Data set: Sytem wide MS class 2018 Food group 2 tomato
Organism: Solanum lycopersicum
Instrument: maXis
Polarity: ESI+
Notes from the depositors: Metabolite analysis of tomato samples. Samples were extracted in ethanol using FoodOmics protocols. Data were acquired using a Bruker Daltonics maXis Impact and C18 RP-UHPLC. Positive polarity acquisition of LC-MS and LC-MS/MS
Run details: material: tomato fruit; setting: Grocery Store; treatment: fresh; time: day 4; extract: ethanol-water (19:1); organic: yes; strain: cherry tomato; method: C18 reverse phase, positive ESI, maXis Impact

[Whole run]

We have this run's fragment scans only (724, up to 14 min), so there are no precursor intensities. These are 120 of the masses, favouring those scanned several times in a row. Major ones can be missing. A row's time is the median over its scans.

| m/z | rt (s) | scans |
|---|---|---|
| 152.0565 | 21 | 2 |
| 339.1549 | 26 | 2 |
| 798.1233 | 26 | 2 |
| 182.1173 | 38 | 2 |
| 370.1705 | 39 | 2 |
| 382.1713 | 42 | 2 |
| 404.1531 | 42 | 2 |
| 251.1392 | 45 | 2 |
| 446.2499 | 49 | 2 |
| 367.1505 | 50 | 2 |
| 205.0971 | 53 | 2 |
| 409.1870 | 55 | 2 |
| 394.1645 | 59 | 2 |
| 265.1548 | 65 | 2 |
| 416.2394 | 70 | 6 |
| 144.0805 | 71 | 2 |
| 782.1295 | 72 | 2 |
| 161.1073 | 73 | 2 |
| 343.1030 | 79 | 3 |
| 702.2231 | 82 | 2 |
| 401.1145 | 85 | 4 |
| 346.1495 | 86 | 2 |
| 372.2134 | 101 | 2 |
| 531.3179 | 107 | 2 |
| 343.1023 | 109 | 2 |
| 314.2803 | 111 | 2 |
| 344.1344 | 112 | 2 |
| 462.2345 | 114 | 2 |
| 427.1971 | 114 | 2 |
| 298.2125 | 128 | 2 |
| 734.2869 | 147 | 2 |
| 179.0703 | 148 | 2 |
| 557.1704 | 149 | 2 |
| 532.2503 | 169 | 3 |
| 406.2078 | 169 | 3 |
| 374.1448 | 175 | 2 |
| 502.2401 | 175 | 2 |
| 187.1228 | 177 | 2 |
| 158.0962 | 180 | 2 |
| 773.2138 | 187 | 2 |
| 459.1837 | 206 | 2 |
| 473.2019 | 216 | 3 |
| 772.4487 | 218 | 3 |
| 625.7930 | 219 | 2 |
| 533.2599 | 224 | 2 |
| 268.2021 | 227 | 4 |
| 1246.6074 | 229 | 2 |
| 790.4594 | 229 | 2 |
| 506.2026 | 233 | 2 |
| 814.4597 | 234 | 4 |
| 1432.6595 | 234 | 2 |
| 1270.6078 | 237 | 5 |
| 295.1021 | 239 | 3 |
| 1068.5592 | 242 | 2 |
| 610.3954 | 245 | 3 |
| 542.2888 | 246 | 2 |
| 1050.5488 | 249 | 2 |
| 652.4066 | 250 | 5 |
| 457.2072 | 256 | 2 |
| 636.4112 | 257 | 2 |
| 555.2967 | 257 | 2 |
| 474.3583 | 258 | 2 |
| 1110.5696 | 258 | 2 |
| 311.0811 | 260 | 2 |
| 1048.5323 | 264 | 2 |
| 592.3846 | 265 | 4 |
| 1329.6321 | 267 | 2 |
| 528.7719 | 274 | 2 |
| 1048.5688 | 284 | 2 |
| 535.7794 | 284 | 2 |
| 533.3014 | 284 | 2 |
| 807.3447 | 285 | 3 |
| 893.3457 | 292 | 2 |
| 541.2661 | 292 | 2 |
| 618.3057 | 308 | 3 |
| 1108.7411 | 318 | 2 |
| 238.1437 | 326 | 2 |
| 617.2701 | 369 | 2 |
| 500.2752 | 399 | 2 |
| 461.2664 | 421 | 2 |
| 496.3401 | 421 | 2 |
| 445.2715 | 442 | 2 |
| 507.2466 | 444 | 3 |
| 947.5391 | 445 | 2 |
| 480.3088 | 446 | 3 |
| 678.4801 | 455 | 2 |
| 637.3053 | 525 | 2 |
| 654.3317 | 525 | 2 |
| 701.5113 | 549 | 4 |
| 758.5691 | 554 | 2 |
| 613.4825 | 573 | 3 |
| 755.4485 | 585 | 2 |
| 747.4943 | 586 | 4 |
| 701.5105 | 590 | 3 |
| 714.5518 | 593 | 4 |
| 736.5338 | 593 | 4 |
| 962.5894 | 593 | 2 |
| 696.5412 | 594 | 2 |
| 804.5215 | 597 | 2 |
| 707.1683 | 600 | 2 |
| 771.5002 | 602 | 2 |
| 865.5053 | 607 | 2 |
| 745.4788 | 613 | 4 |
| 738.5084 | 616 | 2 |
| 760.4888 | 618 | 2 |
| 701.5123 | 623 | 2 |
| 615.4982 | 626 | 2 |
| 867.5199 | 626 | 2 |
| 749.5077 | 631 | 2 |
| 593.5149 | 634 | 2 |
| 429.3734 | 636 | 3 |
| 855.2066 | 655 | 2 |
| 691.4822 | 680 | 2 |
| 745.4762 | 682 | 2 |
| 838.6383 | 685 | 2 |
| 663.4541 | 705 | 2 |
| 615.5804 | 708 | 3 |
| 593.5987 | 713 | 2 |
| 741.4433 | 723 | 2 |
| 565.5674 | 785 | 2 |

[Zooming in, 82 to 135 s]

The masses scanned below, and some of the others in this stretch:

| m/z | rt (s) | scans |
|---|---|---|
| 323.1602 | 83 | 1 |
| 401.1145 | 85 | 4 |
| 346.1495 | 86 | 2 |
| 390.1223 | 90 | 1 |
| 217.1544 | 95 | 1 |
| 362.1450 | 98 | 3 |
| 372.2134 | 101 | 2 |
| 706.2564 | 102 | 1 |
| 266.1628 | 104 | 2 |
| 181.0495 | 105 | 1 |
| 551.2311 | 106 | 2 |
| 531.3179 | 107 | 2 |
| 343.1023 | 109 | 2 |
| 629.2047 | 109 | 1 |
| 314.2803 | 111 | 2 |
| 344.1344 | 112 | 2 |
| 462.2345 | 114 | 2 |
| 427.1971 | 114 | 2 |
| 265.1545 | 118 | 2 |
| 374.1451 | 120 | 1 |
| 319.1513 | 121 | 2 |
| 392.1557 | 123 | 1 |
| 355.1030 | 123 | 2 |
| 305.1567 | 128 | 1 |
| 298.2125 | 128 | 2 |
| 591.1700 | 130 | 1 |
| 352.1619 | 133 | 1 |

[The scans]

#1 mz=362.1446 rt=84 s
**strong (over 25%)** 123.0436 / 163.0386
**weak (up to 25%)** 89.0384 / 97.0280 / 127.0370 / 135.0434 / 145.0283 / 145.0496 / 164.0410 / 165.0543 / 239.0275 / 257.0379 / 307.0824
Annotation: Likely formula C15H20O9 ([M+NH4]+, ion C15H24NO9+).
Chance of each structure for C15H20O9 [M+NH4]+:
  0.18 O=C(C=Cc1ccc(O)c(O)c1)OCC(O)C(O)C(O)C(O)CO (in silico)
  0.82 none of these
Assigned peaks:
  123.0436: C7H7O2+
  135.0434: C8H7O2+
  145.0283: C9H5O2+
  145.0496: C6H9O4+
  163.0386: C9H7O3+
  165.0543: C9H9O3+ (C6H15NO6 lost)

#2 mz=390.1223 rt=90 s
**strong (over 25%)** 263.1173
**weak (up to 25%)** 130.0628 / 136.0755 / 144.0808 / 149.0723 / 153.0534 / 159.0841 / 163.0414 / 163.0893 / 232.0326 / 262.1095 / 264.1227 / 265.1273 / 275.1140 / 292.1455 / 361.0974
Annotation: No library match. No confident formula. Small ions: 144.0808 C10H10N+, 136.0755 C8H10NO+.

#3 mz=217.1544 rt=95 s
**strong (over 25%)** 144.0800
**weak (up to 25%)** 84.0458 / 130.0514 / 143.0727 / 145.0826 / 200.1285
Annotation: Ion formula probably C10H21N2O3+. This spectrum alone may not be enough to confirm it. Much of the strong signal is not assigned to this ion.

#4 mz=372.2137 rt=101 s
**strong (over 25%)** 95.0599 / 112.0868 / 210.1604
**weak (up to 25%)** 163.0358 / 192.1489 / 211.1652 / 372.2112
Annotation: Likely formula C17H29N3O6 ([M+H]+, ion C17H30N3O6+).
Chance of each structure for C17H29N3O6 [M+H]+:
  0.13 CCCCCC(=O)NCCc1cncn1C1OC(CO)C(O)C(O)C1O (in silico)
  0.87 none of these
Assigned peaks:
  95.0599: C5H7N2+
  112.0868: C5H10N3+
  192.1489: C11H18N3+ (C6H12O6 lost)
  210.1604: C11H20N3O+ (C6H10O5 lost)
  372.2112: precursor

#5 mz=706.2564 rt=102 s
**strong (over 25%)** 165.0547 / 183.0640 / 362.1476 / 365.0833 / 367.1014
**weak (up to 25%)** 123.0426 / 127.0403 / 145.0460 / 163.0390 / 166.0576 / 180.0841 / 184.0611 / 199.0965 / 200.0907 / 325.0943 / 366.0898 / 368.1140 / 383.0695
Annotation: This mass peaks at the same time as that of scan 1, and together they fit one molecule, C15H20O9, as [M+NH4]+ there and [2M+NH4]+ here. That would make the ion C30H44NO18+.
Assigned peaks:
  163.0390: C9H7O3+
  165.0547: C9H9O3+
  199.0965: C10H15O4+
  325.0943: C18H15NO5+•
  367.1014: C17H19O9+
  368.1140: C20H18NO6+

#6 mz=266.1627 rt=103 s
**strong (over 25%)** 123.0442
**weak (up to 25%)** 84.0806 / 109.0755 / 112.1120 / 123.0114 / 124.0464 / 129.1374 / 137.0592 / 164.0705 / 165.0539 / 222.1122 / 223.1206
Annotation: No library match. No confident formula. Small ions: 112.1120 C7H14N+, 84.0806 C5H10N+.

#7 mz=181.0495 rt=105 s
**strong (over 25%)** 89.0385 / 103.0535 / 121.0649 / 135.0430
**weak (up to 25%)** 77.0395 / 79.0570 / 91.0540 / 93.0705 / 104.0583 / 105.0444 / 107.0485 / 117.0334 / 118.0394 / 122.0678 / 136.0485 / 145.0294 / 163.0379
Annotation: [M+H]+ of C9H8O4; best candidate, uncertain: Caffeic acid, O=C(O)C=Cc1ccc(O)c(O)c1.
Chance of each structure for C9H8O4 [M+H]+:
  0.51 Caffeic acid, O=C(O)C=Cc1ccc(O)c(O)c1
  0.49 none of these
Assigned peaks:
  77.0395: C6H5+ (C3H4O4 lost)
  89.0385: C7H5+ (C2H4O4 lost)
  91.0540: C7H7+ (C2H2O4 lost)
  93.0705: C7H9+ (C2O4 lost)
  103.0535: C8H7+ (CH2O4 lost)
  107.0485: C7H7O+ (C2H2O3 lost)
  117.0334: C8H5O+ (CH2O2 + H2O lost)
  135.0430: C8H7O2+ (CH2O2 lost)
  163.0379: C9H7O3+ (H2O lost)

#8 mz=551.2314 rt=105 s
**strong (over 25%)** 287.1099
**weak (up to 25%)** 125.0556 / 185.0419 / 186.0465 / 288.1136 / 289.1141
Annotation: Ion formula probably C22H40NaO14+.
Assigned peaks:
  185.0419: C6H10NaO5+
  287.1099: C11H20NaO7+

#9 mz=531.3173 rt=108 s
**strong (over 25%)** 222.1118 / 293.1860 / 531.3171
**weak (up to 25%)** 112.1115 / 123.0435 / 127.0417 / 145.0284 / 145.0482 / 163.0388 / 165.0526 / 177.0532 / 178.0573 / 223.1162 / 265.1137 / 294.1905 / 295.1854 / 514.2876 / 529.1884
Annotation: [M+H]+ of C28H42N4O6, probably Kukoamine A, O=C(CCc1ccc(O)c(O)c1)NCCCNCCCCNCCCNC(=O)CCc1ccc(O)c(O)c1. Likely class: Phenols.
Chance of each structure for C28H42N4O6 [M+H]+:
  0.82 Kukoamine A, O=C(CCc1ccc(O)c(O)c1)NCCCNCCCCNCCCNC(=O)CCc1ccc(O)c(O)c1
  0.14 Kukoamine B, NCCCN(CCCCNCCCNC(=O)CCc1ccc(O)c(O)c1)C(=O)CCc1ccc(O)c(O)c1
  0.04 none of these
Assigned peaks:
  123.0435: C7H7O2+
  163.0388: C9H7O3+
  177.0532: C8H7N3O2+•
  222.1118: C12H16NO3+
  293.1860: C16H25N2O3+
  531.3171: precursor

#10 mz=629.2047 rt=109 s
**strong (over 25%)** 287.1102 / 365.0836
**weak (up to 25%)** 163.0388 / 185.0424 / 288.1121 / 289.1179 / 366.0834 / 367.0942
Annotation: Likely formula C26H38O16 ([M+Na]+, ion C26H38NaO16+).
Assigned peaks:
  185.0424: C6H10NaO5+
  287.1102: C11H20NaO7+
  365.0836: C15H18NaO9+

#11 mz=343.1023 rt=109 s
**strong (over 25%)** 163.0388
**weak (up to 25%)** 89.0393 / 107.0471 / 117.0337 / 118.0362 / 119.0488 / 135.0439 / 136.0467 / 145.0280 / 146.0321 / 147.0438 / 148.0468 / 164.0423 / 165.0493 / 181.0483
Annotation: Tentatively Caffeic acid hexoside, O=C(C=Cc1ccc(O)c(O)c1)OC1OC(CO)C(O)C(O)C1O or a related isomer (C15H18O9, [M+H]+). Likely class: Cinnamic acids and derivatives.
Assigned peaks:
  117.0337: C8H5O+
  135.0439: C8H7O2+
  145.0280: C9H5O2+ (C6H14O7 lost)
  147.0438: C9H7O2+ (C6H12O7 lost)
  163.0388: C9H7O3+ (C6H12O6 lost)

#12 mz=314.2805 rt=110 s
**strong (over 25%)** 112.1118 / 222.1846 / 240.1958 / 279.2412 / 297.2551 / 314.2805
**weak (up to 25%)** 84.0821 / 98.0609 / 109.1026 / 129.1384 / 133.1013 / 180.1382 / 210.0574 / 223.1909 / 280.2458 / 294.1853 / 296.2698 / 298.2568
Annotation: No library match. No confident formula. Mass differences fit H2O to 296.2698. Small ions: 129.1384 C7H17N2+, 112.1118 C7H14N+.

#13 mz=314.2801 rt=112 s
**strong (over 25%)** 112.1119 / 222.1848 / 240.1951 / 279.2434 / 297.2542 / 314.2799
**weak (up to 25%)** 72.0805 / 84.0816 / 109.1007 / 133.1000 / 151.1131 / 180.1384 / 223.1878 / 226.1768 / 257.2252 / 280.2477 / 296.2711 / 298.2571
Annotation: Likely formula C17H35N3O2 ([M+H]+, ion C17H36N3O2+).
Assigned peaks:
  72.0805: C4H10N+
  84.0816: C5H10N+
  109.1007: C8H13+
  112.1119: C7H14N+
  222.1848: C14H24NO+
  240.1951: C14H26NO2+ (C3H10N2 lost)
  279.2434: C17H31N2O+ (H2O + NH3 lost)
  297.2542: C17H33N2O2+ (NH3 lost)
  314.2799: precursor

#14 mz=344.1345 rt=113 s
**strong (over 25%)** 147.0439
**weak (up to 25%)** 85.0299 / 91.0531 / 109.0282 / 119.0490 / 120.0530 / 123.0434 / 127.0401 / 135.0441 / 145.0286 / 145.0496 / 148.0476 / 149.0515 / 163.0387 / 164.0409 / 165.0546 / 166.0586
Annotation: Tentatively Coumaroyl Hexoside, O=C(C=Cc1ccc(O)cc1)OC1OC(CO)C(O)C(O)C1O or a related isomer (C15H18O8, [M+NH4]+). Likely class: Cinnamic acids and derivatives.
Assigned peaks:
  119.0490: C8H7O+
  135.0441: C8H7O2+
  147.0439: C9H7O2+ (C6H15NO6 lost)
  163.0387: C9H7O3+ (C6H15NO5 lost)
  165.0546: C9H9O3+ (C6H13NO5 lost)

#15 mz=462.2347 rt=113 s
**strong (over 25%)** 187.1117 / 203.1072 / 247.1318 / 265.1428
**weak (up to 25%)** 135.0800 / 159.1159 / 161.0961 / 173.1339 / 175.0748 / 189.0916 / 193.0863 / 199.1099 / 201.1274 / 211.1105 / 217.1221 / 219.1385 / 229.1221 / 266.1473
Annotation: Likely formula C21H32O10 ([M+NH4]+, ion C21H36NO10+). Likely class: Prenol lipids.
Chance of each structure for C21H32O10 [M+NH4]+:
  0.27 dihydrophaseic acid 4-O-glucoside, CC(C=CC1(O)C2(C)COC1(C)CC(OC1OC(CO)C(O)C(O)C1O)C2)=CC(=O)O
  0.05 CC1C2(OC3OC(CO)C(O)C(O)C3O)CC34CC(=O)OC3(CC(O)C4C)C1(C)CO2
  0.68 none of these
Assigned peaks:
  135.0800: C9H11O+
  159.1159: C12H15+
  161.0961: C11H13O+
  175.0748: C11H11O2+
  187.1117: C13H15O+
  189.0916: C12H13O2+
  193.0863: C11H13O3+
  201.1274: C14H17O+
  203.1072: C13H15O2+
  217.1221: C14H17O2+
  219.1385: C14H19O2+
  229.1221: C15H17O2+
  247.1318: C15H19O3+
  265.1428: C15H21O4+ (C6H15NO6 lost)

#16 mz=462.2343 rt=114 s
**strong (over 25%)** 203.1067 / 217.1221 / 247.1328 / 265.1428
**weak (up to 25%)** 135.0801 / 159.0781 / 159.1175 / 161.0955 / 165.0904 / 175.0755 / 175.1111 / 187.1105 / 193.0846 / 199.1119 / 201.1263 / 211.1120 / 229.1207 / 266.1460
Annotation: Likely formula C21H32O10 ([M+NH4]+, ion C21H36NO10+). Likely class: Prenol lipids.
Chance of each structure for C21H32O10 [M+NH4]+:
  0.27 dihydrophaseic acid 4-O-glucoside, CC(C=CC1(O)C2(C)COC1(C)CC(OC1OC(CO)C(O)C(O)C1O)C2)=CC(=O)O
  0.05 CC1C2(OC3OC(CO)C(O)C(O)C3O)CC34CC(=O)OC3(CC(O)C4C)C1(C)CO2
  0.68 none of these
Assigned peaks:
  135.0801: C9H11O+
  159.1175: C12H15+
  161.0955: C11H13O+
  165.0904: C10H13O2+
  175.0755: C11H11O2+
  175.1111: C12H15O+
  199.1119: C14H15O+
  201.1263: C14H17O+
  203.1067: C13H15O2+
  211.1120: C15H15O+
  217.1221: C14H17O2+
  247.1328: C15H19O3+
  265.1428: C15H21O4+ (C6H15NO6 lost)

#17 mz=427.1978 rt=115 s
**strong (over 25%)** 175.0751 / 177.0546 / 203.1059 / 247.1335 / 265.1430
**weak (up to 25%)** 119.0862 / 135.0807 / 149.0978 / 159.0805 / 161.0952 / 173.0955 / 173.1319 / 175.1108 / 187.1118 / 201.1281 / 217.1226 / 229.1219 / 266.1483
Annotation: Comes out with scan 15, and the two masses fit one molecule, C21H32O10, as [M+NH4]+ there and [M+H-H2O]+ here. The ion is then C21H31O9+.
Assigned peaks:
  119.0862: C9H11+
  135.0807: C9H11O+
  159.0805: C11H11O+
  161.0952: C11H13O+
  173.0955: C12H13O+
  173.1319: C13H17+
  175.0751: C11H11O2+
  175.1108: C12H15O+
  177.0546: C10H9O3+
  187.1118: C13H15O+
  201.1281: C14H17O+
  203.1059: C13H15O2+
  217.1226: C14H17O2+
  229.1219: C15H17O2+ (C6H14O7 lost)
  247.1335: C15H19O3+ (C6H12O6 lost)
  265.1430: C15H21O4+ (C6H10O5 lost)

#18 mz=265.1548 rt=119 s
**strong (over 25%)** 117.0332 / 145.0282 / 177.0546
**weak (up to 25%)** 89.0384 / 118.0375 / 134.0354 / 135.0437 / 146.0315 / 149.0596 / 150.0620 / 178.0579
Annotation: Neutral formula C14H20N2O3 ([M+H]+); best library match Feruloylputrescine, SMILES O=C(C=Cc1ccc(O)c(OC)c1)NCCCCN. Belongs to Phenylpropanoids and polyketides > Cinnamic acids and derivatives.
Assigned peaks:
  89.0384: C7H5+ (C7H16N2O3 lost)
  117.0332: C8H5O+ (C6H16N2O2 lost)
  135.0437: C8H7O2+ (C6H14N2O lost)
  145.0282: C9H5O2+
  149.0596: C9H9O2+ (C5H12N2O lost)
  177.0546: C10H9O3+ feruloyl acylium

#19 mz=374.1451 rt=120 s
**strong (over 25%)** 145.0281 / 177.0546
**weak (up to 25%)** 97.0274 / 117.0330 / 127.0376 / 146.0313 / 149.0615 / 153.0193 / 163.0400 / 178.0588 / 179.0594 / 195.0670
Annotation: Tentatively COc1cc(C=CC(=O)O)ccc1OC1OC(CO)C(O)C(O)C1O or a related isomer (C16H20O9, [M+NH4]+). Likely class: Organooxygen compounds.
Chance of each structure for C16H20O9 [M+NH4]+:
  0.36 COc1cc(C=CC(=O)O)ccc1OC1OC(CO)C(O)C(O)C1O
  0.12 Feruloyl Hexoside, COc1cc(C=CC(=O)OC2OC(CO)C(O)C(O)C2O)ccc1O
  0.52 none of these
Assigned peaks:
  117.0330: C8H5O+
  145.0281: C9H5O2+
  177.0546: C10H9O3+ (C6H15NO6 lost)
  195.0670: C13H9NO+•

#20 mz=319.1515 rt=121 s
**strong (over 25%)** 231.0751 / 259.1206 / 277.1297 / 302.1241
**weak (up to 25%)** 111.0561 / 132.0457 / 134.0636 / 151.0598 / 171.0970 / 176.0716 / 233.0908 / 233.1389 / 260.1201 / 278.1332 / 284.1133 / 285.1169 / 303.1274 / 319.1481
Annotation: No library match. No confident formula. Mass differences fit NH3 to 302.1241, H2O + NH3 to 284.1133.

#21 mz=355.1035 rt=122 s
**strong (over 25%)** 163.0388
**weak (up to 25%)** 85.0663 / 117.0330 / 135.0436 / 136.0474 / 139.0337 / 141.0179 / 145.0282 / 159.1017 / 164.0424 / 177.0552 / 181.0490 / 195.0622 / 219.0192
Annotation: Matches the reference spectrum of Chlorogenic Acid. Formula C16H18O9, ion [M+H]+, structure O=C(C=Cc1ccc(O)c(O)c1)OC1CC(O)(C(=O)O)CC(O)C1O. Could also be Cryptochlorogenic acid (O=C(C=Cc1ccc(O)c(O)c1)OC1C(O)CC(O)(C(=O)O)CC1O). (Organic oxygen compounds / Organooxygen compounds).
Assigned peaks:
  117.0330: C8H5O+
  135.0436: C8H7O2+
  145.0282: C9H5O2+
  163.0388: C9H7O3+ (C7H12O6 lost)

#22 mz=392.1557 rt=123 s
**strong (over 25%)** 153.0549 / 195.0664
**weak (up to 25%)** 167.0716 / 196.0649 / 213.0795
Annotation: Ion formula probably C16H26NO10+. This ion alone may not settle the call.
Assigned peaks:
  153.0549: C8H9O3+

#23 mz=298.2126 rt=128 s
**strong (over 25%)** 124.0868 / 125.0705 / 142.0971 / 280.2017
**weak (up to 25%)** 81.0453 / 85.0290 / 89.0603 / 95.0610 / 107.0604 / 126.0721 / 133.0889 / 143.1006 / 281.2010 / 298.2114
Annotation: Likely formula C15H27N3O3 ([M+H]+, ion C15H28N3O3+).
Assigned peaks:
  81.0453: C4H5N2+
  85.0290: C4H5O2+
  95.0610: C5H7N2+
  107.0604: C6H7N2+ (C9H21NO3 lost)
  124.0868: C6H10N3+ (C9H18O3 lost)
  125.0705: C6H9N2O+ (C9H19NO2 lost)
  142.0971: C6H12N3O+ (C9H16O2 lost)
  280.2017: C15H26N3O2+ (H2O lost)
  298.2114: precursor

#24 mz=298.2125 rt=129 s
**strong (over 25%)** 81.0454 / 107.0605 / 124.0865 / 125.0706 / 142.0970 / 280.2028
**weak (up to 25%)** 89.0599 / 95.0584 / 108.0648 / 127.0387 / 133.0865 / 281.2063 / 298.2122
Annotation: Likely formula C15H27N3O3 ([M+H]+, ion C15H28N3O3+).
Assigned peaks:
  81.0454: C4H5N2+
  107.0605: C6H7N2+ (C9H21NO3 lost)
  124.0865: C6H10N3+ (C9H18O3 lost)
  125.0706: C6H9N2O+ (C9H19NO2 lost)
  127.0387: C6H7O3+ (C9H21N3 lost)
  142.0970: C6H12N3O+ (C9H16O2 lost)
  280.2028: C15H26N3O2+ (H2O lost)
  298.2122: precursor

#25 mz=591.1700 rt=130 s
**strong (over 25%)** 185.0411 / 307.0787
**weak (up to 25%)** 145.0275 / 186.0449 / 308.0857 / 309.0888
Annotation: The ion is C26H32NaO14+.
Assigned peaks:
  145.0275: C9H5O2+
  185.0411: C6H10NaO5+
  307.0787: C13H16NaO7+
  308.0857: C13H17NaO7+•

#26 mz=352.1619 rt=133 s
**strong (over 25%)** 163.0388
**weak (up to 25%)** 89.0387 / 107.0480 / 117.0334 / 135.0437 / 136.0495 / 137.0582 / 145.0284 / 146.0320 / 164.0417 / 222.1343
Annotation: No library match. No confident formula.

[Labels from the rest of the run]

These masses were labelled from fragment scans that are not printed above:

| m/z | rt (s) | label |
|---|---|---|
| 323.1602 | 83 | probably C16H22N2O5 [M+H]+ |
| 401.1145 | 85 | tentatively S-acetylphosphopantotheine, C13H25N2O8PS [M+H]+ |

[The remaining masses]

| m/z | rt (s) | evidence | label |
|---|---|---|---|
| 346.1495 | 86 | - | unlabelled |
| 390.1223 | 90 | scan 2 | unlabelled |
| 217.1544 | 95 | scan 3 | tentatively C10H21N2O3+ (the spectrum may be mixed) |
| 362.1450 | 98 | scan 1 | probably C15H20O9 [M+NH4]+ |
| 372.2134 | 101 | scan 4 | probably C17H29N3O6 [M+H]+ |
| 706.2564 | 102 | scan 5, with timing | probably [2M+NH4]+ of the molecule that gives 362.1450 (C15H20O9) |
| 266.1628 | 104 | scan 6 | unlabelled |
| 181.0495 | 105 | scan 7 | tentatively Caffeic acid, C9H8O4 [M+H]+ |
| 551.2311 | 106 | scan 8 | tentatively C22H40NaO14+ |
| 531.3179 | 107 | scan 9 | likely Kukoamine A, C28H42N4O6 [M+H]+ |
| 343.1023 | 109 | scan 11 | tentatively Caffeic acid hexoside or an isomer, C15H18O9 [M+H]+ |
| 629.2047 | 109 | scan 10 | probably C26H38O16 [M+Na]+ |
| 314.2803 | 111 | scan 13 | probably C17H35N3O2 [M+H]+ |
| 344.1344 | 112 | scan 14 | tentatively Coumaroyl Hexoside or an isomer, C15H18O8 [M+NH4]+ |
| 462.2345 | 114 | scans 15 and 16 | probably C21H32O10 [M+NH4]+ |
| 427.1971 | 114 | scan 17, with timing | probably [M+H-H2O]+ of the molecule that gives 462.2345 (C21H32O10) |
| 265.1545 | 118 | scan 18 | putatively Feruloylputrescine, C14H20N2O3 [M+H]+ |
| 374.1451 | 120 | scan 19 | tentatively COc1cc(C=CC(=O)O)ccc1OC1OC(CO)C(O)C(O)C1O or an isomer, C16H20O9 [M+NH4]+ |
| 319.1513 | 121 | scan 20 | unlabelled |
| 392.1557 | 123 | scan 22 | tentatively C16H26NO10+ |
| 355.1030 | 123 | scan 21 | putatively Chlorogenic Acid or an isomer, C16H18O9 [M+H]+ |
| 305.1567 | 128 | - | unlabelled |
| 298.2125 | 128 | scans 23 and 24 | probably C15H27N3O3 [M+H]+ |
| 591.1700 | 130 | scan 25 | C26H32NaO14+ |
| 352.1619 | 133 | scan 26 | unlabelled |

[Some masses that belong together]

- At 98 s, 2 masses probably come from one molecule, C15H20O9: 362.1450 [M+NH4]+ and 706.2564 [2M+NH4]+.
- At 114 s, 2 masses probably come from one molecule, C21H32O10: 462.2345 [M+NH4]+ and 427.1971 [M+H-H2O]+.